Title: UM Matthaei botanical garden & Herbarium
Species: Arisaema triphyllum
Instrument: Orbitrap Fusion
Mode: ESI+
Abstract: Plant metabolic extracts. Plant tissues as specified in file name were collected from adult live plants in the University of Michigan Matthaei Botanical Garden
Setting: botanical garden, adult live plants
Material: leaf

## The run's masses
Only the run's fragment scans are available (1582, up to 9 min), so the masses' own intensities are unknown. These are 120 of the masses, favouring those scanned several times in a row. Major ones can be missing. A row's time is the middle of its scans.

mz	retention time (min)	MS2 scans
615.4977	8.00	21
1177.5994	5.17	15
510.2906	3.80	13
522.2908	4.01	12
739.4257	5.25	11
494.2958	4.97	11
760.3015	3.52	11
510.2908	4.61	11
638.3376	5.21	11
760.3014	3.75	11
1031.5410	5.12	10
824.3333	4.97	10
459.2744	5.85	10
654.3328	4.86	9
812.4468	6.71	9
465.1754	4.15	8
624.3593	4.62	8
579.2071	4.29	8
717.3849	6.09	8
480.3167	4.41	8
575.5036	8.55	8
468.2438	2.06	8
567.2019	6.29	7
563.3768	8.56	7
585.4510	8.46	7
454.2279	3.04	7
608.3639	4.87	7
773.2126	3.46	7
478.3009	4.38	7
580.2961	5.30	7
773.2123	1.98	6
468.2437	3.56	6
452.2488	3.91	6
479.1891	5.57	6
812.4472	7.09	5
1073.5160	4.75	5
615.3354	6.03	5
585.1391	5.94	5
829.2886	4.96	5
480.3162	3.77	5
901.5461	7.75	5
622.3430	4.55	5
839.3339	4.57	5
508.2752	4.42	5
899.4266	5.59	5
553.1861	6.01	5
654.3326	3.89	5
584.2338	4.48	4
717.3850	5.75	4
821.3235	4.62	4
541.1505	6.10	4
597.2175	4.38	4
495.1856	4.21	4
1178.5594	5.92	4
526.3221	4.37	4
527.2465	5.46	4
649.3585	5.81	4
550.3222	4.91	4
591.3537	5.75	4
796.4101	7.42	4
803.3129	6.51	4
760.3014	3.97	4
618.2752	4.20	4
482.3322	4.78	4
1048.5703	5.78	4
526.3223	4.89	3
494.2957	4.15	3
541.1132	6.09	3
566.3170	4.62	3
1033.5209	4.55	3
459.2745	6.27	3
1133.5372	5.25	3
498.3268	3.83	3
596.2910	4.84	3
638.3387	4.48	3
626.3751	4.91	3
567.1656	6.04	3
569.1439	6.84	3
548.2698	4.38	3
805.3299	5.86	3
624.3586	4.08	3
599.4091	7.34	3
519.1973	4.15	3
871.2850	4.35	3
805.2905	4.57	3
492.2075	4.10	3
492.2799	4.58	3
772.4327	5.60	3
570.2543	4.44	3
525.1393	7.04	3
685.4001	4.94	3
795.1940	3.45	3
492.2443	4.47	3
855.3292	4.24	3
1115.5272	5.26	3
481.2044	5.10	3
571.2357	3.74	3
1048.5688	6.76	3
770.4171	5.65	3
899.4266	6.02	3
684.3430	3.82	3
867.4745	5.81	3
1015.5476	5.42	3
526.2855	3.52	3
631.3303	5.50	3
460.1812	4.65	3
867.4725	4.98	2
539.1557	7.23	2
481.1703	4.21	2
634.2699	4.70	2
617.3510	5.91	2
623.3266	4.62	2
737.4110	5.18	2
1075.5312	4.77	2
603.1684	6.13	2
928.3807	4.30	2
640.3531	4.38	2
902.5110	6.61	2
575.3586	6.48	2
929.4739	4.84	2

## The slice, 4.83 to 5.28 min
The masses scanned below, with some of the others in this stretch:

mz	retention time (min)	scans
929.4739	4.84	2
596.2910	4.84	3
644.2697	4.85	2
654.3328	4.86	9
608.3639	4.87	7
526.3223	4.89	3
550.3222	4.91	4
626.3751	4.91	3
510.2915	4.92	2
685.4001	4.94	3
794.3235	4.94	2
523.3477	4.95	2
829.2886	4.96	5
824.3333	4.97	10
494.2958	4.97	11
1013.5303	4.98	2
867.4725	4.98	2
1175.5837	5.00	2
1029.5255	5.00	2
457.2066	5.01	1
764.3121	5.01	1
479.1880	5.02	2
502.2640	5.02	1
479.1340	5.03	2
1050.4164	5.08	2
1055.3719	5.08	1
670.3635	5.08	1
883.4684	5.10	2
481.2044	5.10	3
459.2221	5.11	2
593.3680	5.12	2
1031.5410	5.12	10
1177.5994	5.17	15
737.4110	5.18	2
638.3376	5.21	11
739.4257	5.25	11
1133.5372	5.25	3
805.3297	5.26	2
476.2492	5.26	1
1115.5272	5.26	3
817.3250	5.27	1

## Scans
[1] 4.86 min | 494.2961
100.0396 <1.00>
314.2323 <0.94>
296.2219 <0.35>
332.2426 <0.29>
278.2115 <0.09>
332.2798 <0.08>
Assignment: Ion formula C23H44NO10+; adduct and structure open.
Peak assignments: m/z 100.0396 C4H6NO2+ | m/z 296.2219 C17H30NO3+ (C6H14O7 lost) | m/z 314.2323 C17H32NO4+ (C6H12O6 lost) | m/z 332.2426 C17H34NO5+ (C6H10O5 lost) | m/z 332.2798 C18H38NO4+ (C5H6O6 lost)

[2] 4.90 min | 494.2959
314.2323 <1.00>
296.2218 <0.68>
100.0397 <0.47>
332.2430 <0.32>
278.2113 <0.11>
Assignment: Ion formula C23H44NO10+; adduct and structure open.
Peak assignments: m/z 100.0397 C4H6NO2+ | m/z 296.2218 C17H30NO3+ (C6H14O7 lost) | m/z 314.2323 C17H32NO4+ (C6H12O6 lost) | m/z 332.2430 C17H34NO5+ (C6H10O5 lost)

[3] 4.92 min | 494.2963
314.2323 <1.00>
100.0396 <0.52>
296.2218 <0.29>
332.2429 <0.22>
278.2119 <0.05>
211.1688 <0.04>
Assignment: Ion formula C23H44NO10+; adduct and structure open.
Peak assignments: m/z 100.0396 C4H6NO2+ | m/z 211.1688 C13H23O2+ | m/z 296.2218 C17H30NO3+ (C6H14O7 lost) | m/z 314.2323 C17H32NO4+ (C6H12O6 lost) | m/z 332.2429 C17H34NO5+ (C6H10O5 lost)

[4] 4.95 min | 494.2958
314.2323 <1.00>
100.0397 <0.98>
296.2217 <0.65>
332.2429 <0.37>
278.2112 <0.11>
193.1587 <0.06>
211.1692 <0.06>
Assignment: Ion formula C23H44NO10+; adduct and structure open. Likely class: Fatty Acyls.
Peak assignments: m/z 100.0397 C4H6NO2+ | m/z 193.1587 C13H21O+ | m/z 211.1692 C13H23O2+ | m/z 296.2217 C17H30NO3+ (C6H14O7 lost) | m/z 314.2323 C17H32NO4+ (C6H12O6 lost) | m/z 332.2429 C17H34NO5+ (C6H10O5 lost)

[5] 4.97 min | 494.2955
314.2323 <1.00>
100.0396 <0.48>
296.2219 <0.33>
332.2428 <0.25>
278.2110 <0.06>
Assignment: Ion formula C23H44NO10+; adduct and structure open. Likely class: Fatty Acyls.
Peak assignments: m/z 100.0396 C4H6NO2+ | m/z 296.2219 C17H30NO3+ (C6H14O7 lost) | m/z 314.2323 C17H32NO4+ (C6H12O6 lost) | m/z 332.2428 C17H34NO5+ (C6H10O5 lost)

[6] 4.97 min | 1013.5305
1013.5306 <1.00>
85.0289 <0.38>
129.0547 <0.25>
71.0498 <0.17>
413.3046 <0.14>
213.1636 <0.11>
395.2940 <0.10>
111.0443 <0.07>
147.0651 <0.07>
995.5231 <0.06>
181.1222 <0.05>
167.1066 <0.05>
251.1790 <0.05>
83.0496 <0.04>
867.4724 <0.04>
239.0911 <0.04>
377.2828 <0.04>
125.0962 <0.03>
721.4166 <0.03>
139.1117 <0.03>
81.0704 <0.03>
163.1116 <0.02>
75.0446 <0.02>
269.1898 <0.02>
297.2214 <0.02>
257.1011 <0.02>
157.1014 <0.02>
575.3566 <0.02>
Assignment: Tentatively CC1CCC2(OC1)OC1CC3C4CC=C5CC(OC6OC(CO)C(O)C(O)C6OC6OC(C)C(OC7OC(C)C(OC8OC(C)C(O)C(O)C8O)C(O)C7O)C(O)C6O)CCC5(C)C4CCC3(C)C1(O)C2C or a related isomer (C51H82O21, [M+H-H2O]+).
Peak assignments: m/z 71.0498 C4H7O+ | m/z 75.0446 C3H7O2+ | m/z 81.0704 C6H9+ | m/z 83.0496 C5H7O+ | m/z 85.0289 C4H5O2+ | m/z 111.0443 C6H7O2+ | m/z 125.0962 C8H13O+ | m/z 129.0547 C6H9O3+ | m/z 139.1117 C9H15O+ | m/z 147.0651 C6H11O4+ | m/z 157.1014 C12H13+ | m/z 163.1116 C11H15O+ | m/z 167.1066 C10H15O2+ | m/z 181.1222 C11H17O2+ | m/z 213.1636 C16H21+ | m/z 239.0911 C12H15O5+ | m/z 251.1790 C19H23+ | m/z 257.1011 C12H17O6+ | m/z 269.1898 C19H25O+ | m/z 297.2214 C21H29O+ | m/z 377.2828 C27H37O+ | m/z 395.2940 C27H39O2+ | m/z 413.3046 C27H41O3+ | m/z 575.3566 C33H51O8+ | m/z 721.4166 C39H61O12+ | m/z 867.4724 C45H71O16+ (C6H10O4 lost) | m/z 995.5231 C51H79O19+ (H2O lost) | m/z 1013.5306 precursor

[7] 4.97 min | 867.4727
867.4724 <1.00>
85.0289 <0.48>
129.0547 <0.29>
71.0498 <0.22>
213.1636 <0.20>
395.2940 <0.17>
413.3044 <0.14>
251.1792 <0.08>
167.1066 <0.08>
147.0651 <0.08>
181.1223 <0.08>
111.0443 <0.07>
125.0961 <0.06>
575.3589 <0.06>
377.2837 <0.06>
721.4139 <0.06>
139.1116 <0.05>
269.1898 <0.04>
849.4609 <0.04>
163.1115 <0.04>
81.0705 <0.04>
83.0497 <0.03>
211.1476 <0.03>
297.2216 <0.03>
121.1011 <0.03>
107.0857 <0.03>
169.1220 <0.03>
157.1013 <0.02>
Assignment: Ion formula C45H71O16+; adduct and structure open.
Peak assignments: m/z 71.0498 C4H7O+ | m/z 81.0705 C6H9+ | m/z 83.0497 C5H7O+ | m/z 85.0289 C4H5O2+ | m/z 107.0857 C8H11+ | m/z 111.0443 C6H7O2+ | m/z 121.1011 C9H13+ | m/z 125.0961 C8H13O+ | m/z 129.0547 C6H9O3+ | m/z 139.1116 C9H15O+ | m/z 147.0651 C6H11O4+ | m/z 157.1013 C12H13+ | m/z 163.1115 C11H15O+ | m/z 167.1066 C10H15O2+ | m/z 169.1220 C10H17O2+ | m/z 181.1223 C11H17O2+ | m/z 211.1476 C16H19+ | m/z 213.1636 C16H21+ | m/z 251.1792 C19H23+ | m/z 269.1898 C19H25O+ | m/z 297.2216 C21H29O+ | m/z 377.2837 C27H37O+ | m/z 395.2940 C27H39O2+ | m/z 413.3044 C27H41O3+ | m/z 575.3589 C33H51O8+ | m/z 721.4139 C39H61O12+ (C6H10O4 lost) | m/z 849.4609 C45H69O15+ (H2O lost) | m/z 867.4724 precursor

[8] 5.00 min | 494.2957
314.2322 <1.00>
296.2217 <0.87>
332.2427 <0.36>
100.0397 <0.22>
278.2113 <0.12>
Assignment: Ion formula C23H44NO10+; adduct and structure open.
Peak assignments: m/z 100.0397 C4H6NO2+ | m/z 296.2217 C17H30NO3+ (C6H14O7 lost) | m/z 314.2322 C17H32NO4+ (C6H12O6 lost) | m/z 332.2427 C17H34NO5+ (C6H10O5 lost)

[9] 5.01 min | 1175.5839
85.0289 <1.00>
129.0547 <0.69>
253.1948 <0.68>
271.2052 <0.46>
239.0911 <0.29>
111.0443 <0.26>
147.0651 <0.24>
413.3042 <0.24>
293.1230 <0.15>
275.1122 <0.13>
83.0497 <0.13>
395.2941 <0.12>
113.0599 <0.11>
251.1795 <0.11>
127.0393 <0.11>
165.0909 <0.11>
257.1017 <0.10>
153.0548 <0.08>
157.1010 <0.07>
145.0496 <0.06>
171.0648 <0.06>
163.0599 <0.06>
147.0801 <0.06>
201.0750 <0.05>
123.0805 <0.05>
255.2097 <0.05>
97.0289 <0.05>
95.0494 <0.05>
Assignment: Ion formula C57H91O25+; adduct and structure open.
Peak assignments: m/z 83.0497 C5H7O+ | m/z 85.0289 C4H5O2+ | m/z 95.0494 C6H7O+ | m/z 97.0289 C5H5O2+ | m/z 111.0443 C6H7O2+ | m/z 113.0599 C6H9O2+ | m/z 123.0805 C8H11O+ | m/z 127.0393 C6H7O3+ | m/z 129.0547 C6H9O3+ | m/z 145.0496 C6H9O4+ | m/z 147.0651 C6H11O4+ | m/z 147.0801 C10H11O+ | m/z 153.0548 C8H9O3+ | m/z 157.1010 C12H13+ | m/z 163.0599 C6H11O5+ | m/z 165.0909 C10H13O2+ | m/z 171.0648 C8H11O4+ | m/z 201.0750 C9H13O5+ | m/z 239.0911 C12H15O5+ | m/z 251.1795 C19H23+ | m/z 253.1948 C19H25+ | m/z 255.2097 C19H27+ | m/z 257.1017 C12H17O6+ | m/z 271.2052 C19H27O+ | m/z 275.1122 C12H19O7+ | m/z 293.1230 C12H21O8+ | m/z 395.2941 C27H39O2+ | m/z 413.3042 C27H41O3+

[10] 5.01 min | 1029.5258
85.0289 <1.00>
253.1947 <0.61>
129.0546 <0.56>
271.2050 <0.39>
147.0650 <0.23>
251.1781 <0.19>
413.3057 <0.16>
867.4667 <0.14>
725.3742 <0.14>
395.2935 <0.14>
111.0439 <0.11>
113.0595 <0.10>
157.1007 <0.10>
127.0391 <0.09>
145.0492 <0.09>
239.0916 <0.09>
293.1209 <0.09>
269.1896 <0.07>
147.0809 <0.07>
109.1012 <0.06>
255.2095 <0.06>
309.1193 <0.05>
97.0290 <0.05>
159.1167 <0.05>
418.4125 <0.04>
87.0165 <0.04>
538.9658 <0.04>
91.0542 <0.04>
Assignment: Tentatively CC1COC2(CC1O)OC1CC3C4CC=C5CC(OC6OC(CO)C(OC7OC(C)C(OC8OC(CO)C(O)C(O)C8O)C(O)C7O)C(O)C6OC6OC(C)C(O)C(O)C6O)CCC5(C)C4CCC3(C)C1C2C or a related isomer (C51H82O22, [M+H-H2O]+).
Peak assignments: m/z 85.0289 C4H5O2+ | m/z 91.0542 C7H7+ | m/z 97.0290 C5H5O2+ | m/z 109.1012 C8H13+ | m/z 111.0439 C6H7O2+ | m/z 113.0595 C6H9O2+ | m/z 127.0391 C6H7O3+ | m/z 129.0546 C6H9O3+ | m/z 145.0492 C6H9O4+ | m/z 147.0650 C6H11O4+ | m/z 147.0809 C10H11O+ | m/z 157.1007 C12H13+ | m/z 159.1167 C12H15+ | m/z 239.0916 C12H15O5+ | m/z 253.1947 C19H25+ | m/z 269.1896 C19H25O+ | m/z 271.2050 C19H27O+ | m/z 309.1193 C12H21O9+ | m/z 395.2935 C27H39O2+ | m/z 413.3057 C27H41O3+ | m/z 725.3742 C37H57O14+

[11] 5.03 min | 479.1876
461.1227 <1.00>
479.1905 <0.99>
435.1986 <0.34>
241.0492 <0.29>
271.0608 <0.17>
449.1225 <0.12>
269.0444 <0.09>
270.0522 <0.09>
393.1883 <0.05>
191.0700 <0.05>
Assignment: Ion formula C22H32NaO10+; adduct and structure open. This scan alone may not settle the call.

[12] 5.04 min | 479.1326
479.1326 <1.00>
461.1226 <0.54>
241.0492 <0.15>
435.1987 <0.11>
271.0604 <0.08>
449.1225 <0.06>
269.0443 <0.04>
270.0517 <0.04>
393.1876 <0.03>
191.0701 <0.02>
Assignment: Mass differences fit H2O to 461.1226, CH2O to 449.1225. Formula candidates: C26H23O9+, score 0.82; C24H24NaO9+, score 0.09. Under C26H23O9+: fragment formulas: 461.1226 C26H21O8+, 449.1225 C25H21O8+, 271.0604 C15H11O5+, 269.0443 C15H9O5+, 241.0492 C14H9O4+, 191.0701 C11H11O3+.

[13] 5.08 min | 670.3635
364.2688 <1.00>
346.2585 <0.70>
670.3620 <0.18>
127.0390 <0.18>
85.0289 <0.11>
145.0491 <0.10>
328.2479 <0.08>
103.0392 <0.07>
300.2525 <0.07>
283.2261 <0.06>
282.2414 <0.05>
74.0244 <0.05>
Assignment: C30H56NO15+; most likely C30H55NO15 as [M+H]+. No structure assigned.
Peak assignments: m/z 74.0244 C2H4NO2+ | m/z 85.0289 C4H5O2+ | m/z 103.0392 C4H7O3+ | m/z 127.0390 C6H7O3+ | m/z 145.0491 C6H9O4+ | m/z 283.2261 C17H31O3+ | m/z 300.2525 C17H34NO3+ | m/z 328.2479 C18H34NO4+ | m/z 346.2585 C18H36NO5+ | m/z 364.2688 C18H38NO6+ | m/z 670.3620 precursor
Chance of each structure for C30H55NO15 [M+H]+: O=C(CCCCCCCCCC1NC(CO)C(O)C1OC1OC(CO)C(O)C(O)C1O)CCCOC1OC(CO)C(O)C(O)C1O: 20% | none of these: 80%

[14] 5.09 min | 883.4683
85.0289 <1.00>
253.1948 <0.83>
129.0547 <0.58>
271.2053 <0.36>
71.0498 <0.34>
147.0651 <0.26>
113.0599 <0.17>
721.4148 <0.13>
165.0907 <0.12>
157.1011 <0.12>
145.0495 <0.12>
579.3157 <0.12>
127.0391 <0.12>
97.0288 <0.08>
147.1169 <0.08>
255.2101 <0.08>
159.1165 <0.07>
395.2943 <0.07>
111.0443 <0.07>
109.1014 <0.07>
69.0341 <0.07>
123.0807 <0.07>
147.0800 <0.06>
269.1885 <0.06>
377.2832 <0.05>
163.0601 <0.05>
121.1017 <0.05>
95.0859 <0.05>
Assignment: Tentatively C=C1CCC2(OC1)OC1CC3C4CC=C5CC(OC6OC(CO)C(OC7OC(CO)C(O)C(O)C7O)C(O)C6OC6OC(C)C(O)C(O)C6O)CCC5(C)C4CCC3(C)C1C2C or a related isomer (C45H70O17, [M+H]+).
Peak assignments: m/z 69.0341 C4H5O+ | m/z 71.0498 C4H7O+ | m/z 85.0289 C4H5O2+ | m/z 95.0859 C7H11+ | m/z 97.0288 C5H5O2+ | m/z 109.1014 C8H13+ | m/z 111.0443 C6H7O2+ | m/z 113.0599 C6H9O2+ | m/z 121.1017 C9H13+ | m/z 123.0807 C8H11O+ | m/z 127.0391 C6H7O3+ | m/z 129.0547 C6H9O3+ | m/z 145.0495 C6H9O4+ | m/z 147.0651 C6H11O4+ | m/z 147.0800 C10H11O+ | m/z 147.1169 C11H15+ | m/z 157.1011 C12H13+ | m/z 159.1165 C12H15+ | m/z 163.0601 C6H11O5+ | m/z 165.0907 C10H13O2+ | m/z 253.1948 C19H25+ | m/z 255.2101 C19H27+ | m/z 271.2053 C19H27O+ | m/z 377.2832 C27H37O+ | m/z 395.2943 C27H39O2+ | m/z 579.3157 C31H47O10+ | m/z 721.4148 C39H61O12+ (C6H10O5 lost)

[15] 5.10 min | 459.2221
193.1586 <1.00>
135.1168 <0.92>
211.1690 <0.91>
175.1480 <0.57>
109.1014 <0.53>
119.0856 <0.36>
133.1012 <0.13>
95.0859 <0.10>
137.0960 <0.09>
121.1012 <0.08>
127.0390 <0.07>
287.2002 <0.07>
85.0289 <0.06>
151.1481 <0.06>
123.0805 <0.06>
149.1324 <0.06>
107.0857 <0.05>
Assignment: Tentatively CC1=CC(=O)CC(C)(C)C1CCC(C)OC1OC(COC(=O)CC(=O)O)C(O)C(O)C1O or a related isomer (C22H34O10, [M+H]+). Likely class: Fatty Acyls.
Peak assignments: m/z 85.0289 C4H5O2+ | m/z 95.0859 C7H11+ | m/z 107.0857 C8H11+ | m/z 109.1014 C8H13+ | m/z 119.0856 C9H11+ | m/z 121.1012 C9H13+ | m/z 123.0805 C8H11O+ | m/z 127.0390 C6H7O3+ | m/z 133.1012 C10H13+ | m/z 135.1168 C10H15+ | m/z 137.0960 C9H13O+ | m/z 149.1324 C11H17+ | m/z 151.1481 C11H19+ | m/z 175.1480 C13H19+ | m/z 193.1586 C13H21O+ | m/z 211.1690 C13H23O2+ | m/z 287.2002 C19H27O2+ (C3H8O8 lost)

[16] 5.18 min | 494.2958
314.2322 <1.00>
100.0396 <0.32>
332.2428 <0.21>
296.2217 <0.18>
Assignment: Ion formula C23H44NO10+; adduct and structure open. Likely class: Fatty Acyls.
Peak assignments: m/z 100.0396 C4H6NO2+ | m/z 296.2217 C17H30NO3+ (C6H14O7 lost) | m/z 314.2322 C17H32NO4+ (C6H12O6 lost) | m/z 332.2428 C17H34NO5+ (C6H10O5 lost)

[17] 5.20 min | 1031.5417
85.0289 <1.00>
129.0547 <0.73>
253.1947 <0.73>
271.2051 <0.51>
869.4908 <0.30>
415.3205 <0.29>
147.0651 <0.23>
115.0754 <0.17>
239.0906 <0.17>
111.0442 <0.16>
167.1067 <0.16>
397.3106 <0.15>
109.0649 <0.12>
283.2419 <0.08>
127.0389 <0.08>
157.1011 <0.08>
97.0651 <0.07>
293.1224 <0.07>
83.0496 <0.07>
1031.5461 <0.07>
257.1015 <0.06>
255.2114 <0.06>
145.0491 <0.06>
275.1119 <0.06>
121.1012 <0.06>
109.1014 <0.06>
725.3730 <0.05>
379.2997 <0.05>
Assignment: Ion formula C51H83O21+; adduct and structure open. Likely class: Steroids and steroid derivatives.
Peak assignments: m/z 83.0496 C5H7O+ | m/z 85.0289 C4H5O2+ | m/z 97.0651 C6H9O+ | m/z 109.0649 C7H9O+ | m/z 109.1014 C8H13+ | m/z 111.0442 C6H7O2+ | m/z 115.0754 C6H11O2+ | m/z 121.1012 C9H13+ | m/z 127.0389 C6H7O3+ | m/z 129.0547 C6H9O3+ | m/z 145.0491 C6H9O4+ | m/z 147.0651 C6H11O4+ | m/z 157.1011 C12H13+ | m/z 167.1067 C10H15O2+ | m/z 239.0906 C12H15O5+ | m/z 253.1947 C19H25+ | m/z 255.2114 C19H27+ | m/z 257.1015 C12H17O6+ | m/z 271.2051 C19H27O+ | m/z 275.1119 C12H19O7+ | m/z 283.2419 C21H31+ | m/z 293.1224 C12H21O8+ | m/z 379.2997 C27H39O+ | m/z 397.3106 C27H41O2+ | m/z 415.3205 C27H43O3+ | m/z 725.3730 C37H57O14+ | m/z 869.4908 C45H73O16+ (C6H10O5 lost) | m/z 1031.5461 precursor
Chance of each structure: Protodioscin, CC(CCC1(O)OC2CC3C4CC=C5CC(OC6OC(CO)C(OC7OC(C)C(O)C(O)C7O)C(O)C6OC6OC(C)C(O)C(O)C6O)CCC5(C)C4CCC3(C)C2C1C)COC1OC(CO)C(O)C(O)C1O as [M+H-H2O]+: 29% | Pseudoprotodioscin, CC1=C(CCC(C)COC2OC(CO)C(O)C(O)C2O)OC2CC3C4CC=C5CC(OC6OC(CO)C(OC7OC(C)C(O)C(O)C7O)C(O)C6OC6OC(C)C(O)C(O)C6O)CCC5(C)C4CCC3(C)C12 as [M+H]+: 6% | CC(CCC1(O)OC2CC3C4CC=C5CC(OC6OC(CO)C(O)C(OC7OC(C)C(O)C(O)C7O)C6OC6OC(C)C(O)C(O)C6O)CCC5(C)C4CCC3(C)C2C1C)COC1OC(CO)C(O)C(O)C1O as [M+H-H2O]+: 4% | none of these: 61%

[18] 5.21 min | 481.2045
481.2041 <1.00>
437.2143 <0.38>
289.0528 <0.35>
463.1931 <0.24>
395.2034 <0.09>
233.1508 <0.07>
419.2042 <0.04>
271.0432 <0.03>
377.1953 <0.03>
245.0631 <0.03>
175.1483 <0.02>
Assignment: Elutes with scan 15, and the two masses fit one molecule, C22H34O10, as [M+H]+ there and [M+Na]+ here. That would make the ion C22H34NaO10+.
Peak assignments: m/z 175.1483 C13H19+ | m/z 233.1508 C13H22NaO2+ | m/z 245.0631 C8H14NaO7+ | m/z 271.0432 C9H12NaO8+ | m/z 289.0528 C9H14NaO9+ (C13H20O lost) | m/z 377.1953 C21H29O6+ | m/z 395.2034 C19H32NaO7+ (C3H2O3 lost) | m/z 419.2042 C21H32NaO7+ (CH2O3 lost) | m/z 437.2143 C21H34NaO8+ (CO2 lost) | m/z 463.1931 C22H32NaO9+ (H2O lost) | m/z 481.2041 precursor
Chance of each structure for C22H34O10 [M+Na]+: CC1=CC(O)CC(C)(C)C1C=CC(C)OC1OC(COC(=O)CC(=O)O)C(O)C(O)C1O (in silico): 10% | CC1=C(C=CC(C)O)C(C)(C)CC(OC2OC(COC(=O)CC(=O)O)C(O)C(O)C2O)C1 (in silico): 4% | none of these: 86%

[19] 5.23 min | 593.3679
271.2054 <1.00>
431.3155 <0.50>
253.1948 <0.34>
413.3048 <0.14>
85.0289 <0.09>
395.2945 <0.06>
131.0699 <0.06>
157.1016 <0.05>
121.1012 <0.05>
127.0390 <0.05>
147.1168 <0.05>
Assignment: C33H53O9+; most likely C33H52O9 as [M+H]+. No structure assigned.
Peak assignments: m/z 85.0289 C4H5O2+ | m/z 121.1012 C9H13+ | m/z 127.0390 C6H7O3+ | m/z 131.0699 C6H11O3+ | m/z 147.1168 C11H15+ | m/z 157.1016 C12H13+ | m/z 253.1948 C19H25+ | m/z 271.2054 C19H27O+ | m/z 395.2945 C27H39O2+ (C6H14O7 lost) | m/z 413.3048 C27H41O3+ (C6H12O6 lost) | m/z 431.3155 C27H43O4+ (C6H10O5 lost)

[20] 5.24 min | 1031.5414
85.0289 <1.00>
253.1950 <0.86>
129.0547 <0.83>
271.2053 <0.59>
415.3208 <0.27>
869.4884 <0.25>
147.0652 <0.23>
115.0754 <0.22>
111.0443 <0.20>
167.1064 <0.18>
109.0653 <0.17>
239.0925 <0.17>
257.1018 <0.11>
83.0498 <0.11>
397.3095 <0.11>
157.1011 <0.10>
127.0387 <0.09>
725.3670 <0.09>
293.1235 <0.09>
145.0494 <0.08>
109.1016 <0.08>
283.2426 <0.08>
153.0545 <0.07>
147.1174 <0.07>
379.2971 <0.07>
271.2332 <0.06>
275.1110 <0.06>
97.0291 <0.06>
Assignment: Ion formula C51H83O21+; adduct and structure open. Likely class: Steroids and steroid derivatives.
Peak assignments: m/z 83.0498 C5H7O+ | m/z 85.0289 C4H5O2+ | m/z 97.0291 C5H5O2+ | m/z 109.0653 C7H9O+ | m/z 109.1016 C8H13+ | m/z 111.0443 C6H7O2+ | m/z 115.0754 C6H11O2+ | m/z 127.0387 C6H7O3+ | m/z 129.0547 C6H9O3+ | m/z 145.0494 C6H9O4+ | m/z 147.0652 C6H11O4+ | m/z 147.1174 C11H15+ | m/z 153.0545 C8H9O3+ | m/z 157.1011 C12H13+ | m/z 167.1064 C10H15O2+ | m/z 253.1950 C19H25+ | m/z 257.1018 C12H17O6+ | m/z 271.2053 C19H27O+ | m/z 283.2426 C21H31+ | m/z 293.1235 C12H21O8+ | m/z 397.3095 C27H41O2+ | m/z 415.3208 C27H43O3+ | m/z 869.4884 C45H73O16+ (C6H10O5 lost)
Chance of each structure: Protodioscin, CC(CCC1(O)OC2CC3C4CC=C5CC(OC6OC(CO)C(OC7OC(C)C(O)C(O)C7O)C(O)C6OC6OC(C)C(O)C(O)C6O)CCC5(C)C4CCC3(C)C2C1C)COC1OC(CO)C(O)C(O)C1O as [M+H-H2O]+: 29% | Pseudoprotodioscin, CC1=C(CCC(C)COC2OC(CO)C(O)C(O)C2O)OC2CC3C4CC=C5CC(OC6OC(CO)C(OC7OC(C)C(O)C(O)C7O)C(O)C6OC6OC(C)C(O)C(O)C6O)CCC5(C)C4CCC3(C)C12 as [M+H]+: 6% | CC(CCC1(O)OC2CC3C4CC=C5CC(OC6OC(CO)C(O)C(OC7OC(C)C(O)C(O)C7O)C6OC6OC(C)C(O)C(O)C6O)CCC5(C)C4CCC3(C)C2C1C)COC1OC(CO)C(O)C(O)C1O as [M+H-H2O]+: 4% | none of these: 61%

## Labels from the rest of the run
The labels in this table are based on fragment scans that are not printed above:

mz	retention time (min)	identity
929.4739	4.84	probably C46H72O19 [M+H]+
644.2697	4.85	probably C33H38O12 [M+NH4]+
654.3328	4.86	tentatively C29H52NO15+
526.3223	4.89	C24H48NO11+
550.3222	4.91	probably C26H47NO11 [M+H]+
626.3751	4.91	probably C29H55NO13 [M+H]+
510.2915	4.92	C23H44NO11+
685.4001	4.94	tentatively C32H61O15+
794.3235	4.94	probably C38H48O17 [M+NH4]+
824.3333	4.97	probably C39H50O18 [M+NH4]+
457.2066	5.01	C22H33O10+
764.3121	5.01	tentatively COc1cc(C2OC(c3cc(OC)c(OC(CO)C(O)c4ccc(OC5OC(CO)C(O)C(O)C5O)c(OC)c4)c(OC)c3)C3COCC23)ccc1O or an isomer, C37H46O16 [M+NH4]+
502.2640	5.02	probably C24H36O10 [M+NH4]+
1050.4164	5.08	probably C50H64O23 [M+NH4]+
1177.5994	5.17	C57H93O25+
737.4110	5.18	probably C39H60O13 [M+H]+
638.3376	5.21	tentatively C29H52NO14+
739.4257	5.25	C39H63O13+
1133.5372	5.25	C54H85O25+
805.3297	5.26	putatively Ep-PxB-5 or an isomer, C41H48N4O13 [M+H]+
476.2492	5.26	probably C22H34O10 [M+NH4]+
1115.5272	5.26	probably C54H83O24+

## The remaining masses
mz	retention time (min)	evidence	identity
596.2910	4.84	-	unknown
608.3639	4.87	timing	probably [M+H-H2O]+ of the molecule that gives 626.3751 (C29H55NO13)
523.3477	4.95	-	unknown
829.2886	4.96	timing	probably [M+Na]+ of the molecule that gives 824.3333 (C39H50O18)
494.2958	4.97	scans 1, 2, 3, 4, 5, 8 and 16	C23H44NO10+
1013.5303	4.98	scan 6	tentatively CC1CCC2(OC1)OC1CC3C4CC=C5CC(OC6OC(CO)C(O)C(O)C6OC6OC(C)C(OC7OC(C)C(OC8OC(C)C(O)C(O)C8O)C(O)C7O)C(O)C6O)CCC5(C)C4CCC3(C)C1(O)C2C or an isomer, C51H82O21 [M+H-H2O]+
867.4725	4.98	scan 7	C45H71O16+
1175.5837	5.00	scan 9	C57H91O25+
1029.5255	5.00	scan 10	tentatively CC1COC2(CC1O)OC1CC3C4CC=C5CC(OC6OC(CO)C(OC7OC(C)C(OC8OC(CO)C(O)C(O)C8O)C(O)C7O)C(O)C6OC6OC(C)C(O)C(O)C6O)CCC5(C)C4CCC3(C)C1C2C or an isomer, C51H82O22 [M+H-H2O]+
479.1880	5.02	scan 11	probably C22H32NaO10+
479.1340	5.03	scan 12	unknown
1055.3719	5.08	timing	probably [M+Na]+ of the molecule that gives 1050.4164 (C50H64O23)
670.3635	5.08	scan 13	probably C30H55NO15 [M+H]+
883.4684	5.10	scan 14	tentatively C=C1CCC2(OC1)OC1CC3C4CC=C5CC(OC6OC(CO)C(OC7OC(CO)C(O)C(O)C7O)C(O)C6OC6OC(C)C(O)C(O)C6O)CCC5(C)C4CCC3(C)C1C2C or an isomer, C45H70O17 [M+H]+
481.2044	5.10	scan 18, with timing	probably [M+Na]+ of the molecule that gives 459.2221 (C22H34O10)
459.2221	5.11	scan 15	tentatively CC1=CC(=O)CC(C)(C)C1CCC(C)OC1OC(COC(=O)CC(=O)O)C(O)C(O)C1O or an isomer, C22H34O10 [M+H]+
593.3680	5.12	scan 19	probably C33H52O9 [M+H]+
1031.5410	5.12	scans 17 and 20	C51H83O21+
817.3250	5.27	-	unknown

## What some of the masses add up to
- At 4.91 min, 2 masses probably come from one molecule, C29H55NO13: 626.3751 [M+H]+ and 608.3639 [M+H-H2O]+.
- At 4.97 min, 2 masses probably come from one molecule, C39H50O18: 824.3333 [M+NH4]+ and 829.2886 [M+Na]+.
- At 5.08 min, 2 masses probably come from one molecule, C50H64O23: 1050.4164 [M+NH4]+ and 1055.3719 [M+Na]+.
- At 5.11 min, 2 masses probably come from one molecule, tentatively CC1=CC(=O)CC(C)(C)C1CCC(C)OC1OC(COC(=O)CC(=O)O)C(O)C(O)C1O or an isomer (C22H34O10): 459.2221 [M+H]+ and 481.2044 [M+Na]+.